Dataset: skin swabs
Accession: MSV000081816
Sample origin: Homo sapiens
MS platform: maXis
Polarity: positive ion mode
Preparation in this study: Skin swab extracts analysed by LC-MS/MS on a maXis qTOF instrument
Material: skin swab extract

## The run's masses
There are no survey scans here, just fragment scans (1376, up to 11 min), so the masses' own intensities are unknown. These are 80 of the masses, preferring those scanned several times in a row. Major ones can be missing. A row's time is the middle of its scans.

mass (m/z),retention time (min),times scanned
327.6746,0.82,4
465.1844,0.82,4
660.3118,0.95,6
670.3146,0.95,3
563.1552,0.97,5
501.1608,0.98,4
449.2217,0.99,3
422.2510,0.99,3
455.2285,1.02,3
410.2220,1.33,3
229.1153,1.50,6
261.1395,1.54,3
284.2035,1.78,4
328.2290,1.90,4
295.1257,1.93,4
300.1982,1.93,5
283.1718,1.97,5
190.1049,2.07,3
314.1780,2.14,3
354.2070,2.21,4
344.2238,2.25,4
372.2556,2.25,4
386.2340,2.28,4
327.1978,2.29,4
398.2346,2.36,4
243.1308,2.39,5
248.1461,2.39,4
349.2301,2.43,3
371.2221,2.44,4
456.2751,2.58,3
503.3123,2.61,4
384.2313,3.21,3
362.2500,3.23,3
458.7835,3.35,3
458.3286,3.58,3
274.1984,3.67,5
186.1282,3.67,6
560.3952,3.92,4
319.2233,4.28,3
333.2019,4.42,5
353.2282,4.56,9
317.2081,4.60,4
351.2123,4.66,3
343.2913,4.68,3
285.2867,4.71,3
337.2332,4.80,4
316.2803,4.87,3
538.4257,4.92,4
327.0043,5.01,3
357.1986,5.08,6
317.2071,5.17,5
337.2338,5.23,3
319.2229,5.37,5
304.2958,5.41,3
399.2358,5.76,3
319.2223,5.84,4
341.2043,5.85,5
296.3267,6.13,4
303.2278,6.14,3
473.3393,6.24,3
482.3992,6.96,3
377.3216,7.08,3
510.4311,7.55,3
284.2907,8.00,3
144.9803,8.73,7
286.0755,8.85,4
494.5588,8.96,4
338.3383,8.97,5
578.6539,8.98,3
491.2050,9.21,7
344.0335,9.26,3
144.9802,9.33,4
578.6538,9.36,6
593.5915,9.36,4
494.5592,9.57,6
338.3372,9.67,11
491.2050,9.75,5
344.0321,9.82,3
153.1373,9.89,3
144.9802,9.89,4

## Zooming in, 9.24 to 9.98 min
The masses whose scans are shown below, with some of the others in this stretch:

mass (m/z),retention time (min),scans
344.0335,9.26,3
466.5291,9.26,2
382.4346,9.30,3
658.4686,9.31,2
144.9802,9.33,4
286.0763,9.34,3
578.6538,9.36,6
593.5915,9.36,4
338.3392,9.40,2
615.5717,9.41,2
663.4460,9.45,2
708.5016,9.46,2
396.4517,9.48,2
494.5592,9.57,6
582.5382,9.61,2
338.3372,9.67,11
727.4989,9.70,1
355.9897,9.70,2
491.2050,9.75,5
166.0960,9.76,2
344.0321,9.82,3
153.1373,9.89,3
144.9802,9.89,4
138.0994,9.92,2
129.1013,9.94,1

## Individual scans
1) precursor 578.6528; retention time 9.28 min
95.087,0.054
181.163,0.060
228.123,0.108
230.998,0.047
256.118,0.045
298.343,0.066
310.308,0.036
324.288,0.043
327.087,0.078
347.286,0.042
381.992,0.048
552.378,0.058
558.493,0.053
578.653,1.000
Best ion formula, uncertain: C40H84N+. This scan alone may not settle the call.

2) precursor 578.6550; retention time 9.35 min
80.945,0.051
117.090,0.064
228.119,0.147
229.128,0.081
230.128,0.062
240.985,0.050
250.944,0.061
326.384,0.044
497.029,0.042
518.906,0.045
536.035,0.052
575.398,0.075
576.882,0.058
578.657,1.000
Best ion formula, uncertain: C40H84N+. This scan alone may not settle the call.

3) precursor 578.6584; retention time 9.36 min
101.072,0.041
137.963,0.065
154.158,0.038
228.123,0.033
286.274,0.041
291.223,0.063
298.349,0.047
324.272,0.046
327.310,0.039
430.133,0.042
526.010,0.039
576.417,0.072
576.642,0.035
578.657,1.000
Best ion formula, uncertain: C40H84N+. This scan alone may not settle the call.

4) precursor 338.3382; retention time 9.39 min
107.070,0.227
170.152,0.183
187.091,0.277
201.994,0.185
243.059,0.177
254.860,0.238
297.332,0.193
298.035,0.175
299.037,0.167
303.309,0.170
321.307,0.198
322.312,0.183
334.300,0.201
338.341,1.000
Best ion formula, uncertain: C22H44NO+. This scan alone may not settle the call. Some main peaks are unassigned, so the spectrum may be mixed.

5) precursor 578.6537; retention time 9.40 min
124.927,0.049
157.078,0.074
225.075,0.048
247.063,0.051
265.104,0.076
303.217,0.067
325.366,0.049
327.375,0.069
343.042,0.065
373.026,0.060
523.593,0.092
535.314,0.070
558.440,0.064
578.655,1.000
Best ion formula, uncertain: C40H84N+. This scan alone may not settle the call.

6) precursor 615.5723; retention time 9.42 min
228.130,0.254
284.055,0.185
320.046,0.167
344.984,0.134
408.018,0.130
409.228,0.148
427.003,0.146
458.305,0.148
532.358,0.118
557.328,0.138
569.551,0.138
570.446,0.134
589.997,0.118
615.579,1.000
Best ion formula, uncertain: C38H76N2NaO2+. This ion alone may not settle the call. Some main peaks are unassigned, so the spectrum may be mixed.

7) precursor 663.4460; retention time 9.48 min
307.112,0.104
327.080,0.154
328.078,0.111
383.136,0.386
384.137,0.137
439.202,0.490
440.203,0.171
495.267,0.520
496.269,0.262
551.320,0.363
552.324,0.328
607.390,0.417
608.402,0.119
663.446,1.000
Likely Tris(2,4-di-tert-butylphenyl)phosphate, CC(C)(C)c1ccc(OP(=O)(Oc2ccc(C(C)(C)C)cc2C(C)(C)C)Oc2ccc(C(C)(C)C)cc2C(C)(C)C)c(C(C)(C)C)c1 (C42H63O4P, [M+H]+).
Candidates for C42H63O4P [M+H]+, with the chance of each:
Tris(2,4-di-tert-butylphenyl)phosphate, CC(C)(C)c1ccc(OP(=O)(Oc2ccc(C(C)(C)C)cc2C(C)(C)C)Oc2ccc(C(C)(C)C)cc2C(C)(C)C)c(C(C)(C)C)c1 0.79
other 0.21
Peaks:
663.446 C42H64O4P+ (precursor)
607.390 C38H56O4P+ loss of C4H8
495.267 C30H40O4P+
439.202 C26H32O4P+
383.136 C22H24O4P+

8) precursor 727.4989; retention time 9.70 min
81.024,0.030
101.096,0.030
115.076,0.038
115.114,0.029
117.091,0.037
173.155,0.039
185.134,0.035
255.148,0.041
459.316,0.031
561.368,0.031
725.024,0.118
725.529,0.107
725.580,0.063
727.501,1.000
Low-mass fragments fit 115.114 C7H15O+.

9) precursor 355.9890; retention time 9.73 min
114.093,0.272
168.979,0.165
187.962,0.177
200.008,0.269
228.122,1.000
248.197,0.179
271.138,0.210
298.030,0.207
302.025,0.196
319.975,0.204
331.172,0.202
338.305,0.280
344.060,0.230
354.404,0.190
Low-mass fragments fit 114.093 C6H12NO+.

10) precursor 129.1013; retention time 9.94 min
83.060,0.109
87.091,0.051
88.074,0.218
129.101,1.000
Composition C6H13N2O+; not identified further.
Peaks:
129.101 C6H13N2O+ (precursor)
88.074 C4H10NO+ loss of C2H3N
87.091 C4H11N2+ loss of C2H2O
83.060 C4H7N2+ loss of C2H6O

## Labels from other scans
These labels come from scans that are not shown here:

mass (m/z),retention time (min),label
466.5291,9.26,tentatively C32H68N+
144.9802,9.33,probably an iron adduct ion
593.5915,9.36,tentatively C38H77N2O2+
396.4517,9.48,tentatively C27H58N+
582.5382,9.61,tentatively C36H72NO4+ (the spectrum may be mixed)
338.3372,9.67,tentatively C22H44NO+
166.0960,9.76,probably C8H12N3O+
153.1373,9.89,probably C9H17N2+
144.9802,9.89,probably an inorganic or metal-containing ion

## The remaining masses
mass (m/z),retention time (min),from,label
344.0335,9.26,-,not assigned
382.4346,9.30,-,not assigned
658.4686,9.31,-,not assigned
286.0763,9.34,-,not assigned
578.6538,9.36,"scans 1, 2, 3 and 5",tentatively C40H84N+
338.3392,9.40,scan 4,tentatively C22H44NO+ (the spectrum may be mixed)
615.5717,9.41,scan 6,tentatively C38H76N2NaO2+ (the spectrum may be mixed)
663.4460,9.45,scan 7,"likely Tris(2,4-di-tert-butylphenyl)phosphate, C42H63O4P [M+H]+, usually a lab contaminant"
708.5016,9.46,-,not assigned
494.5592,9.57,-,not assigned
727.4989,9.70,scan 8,not assigned
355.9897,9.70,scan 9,not assigned
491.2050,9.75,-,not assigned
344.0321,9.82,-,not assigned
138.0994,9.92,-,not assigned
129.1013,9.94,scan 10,C6H13N2O+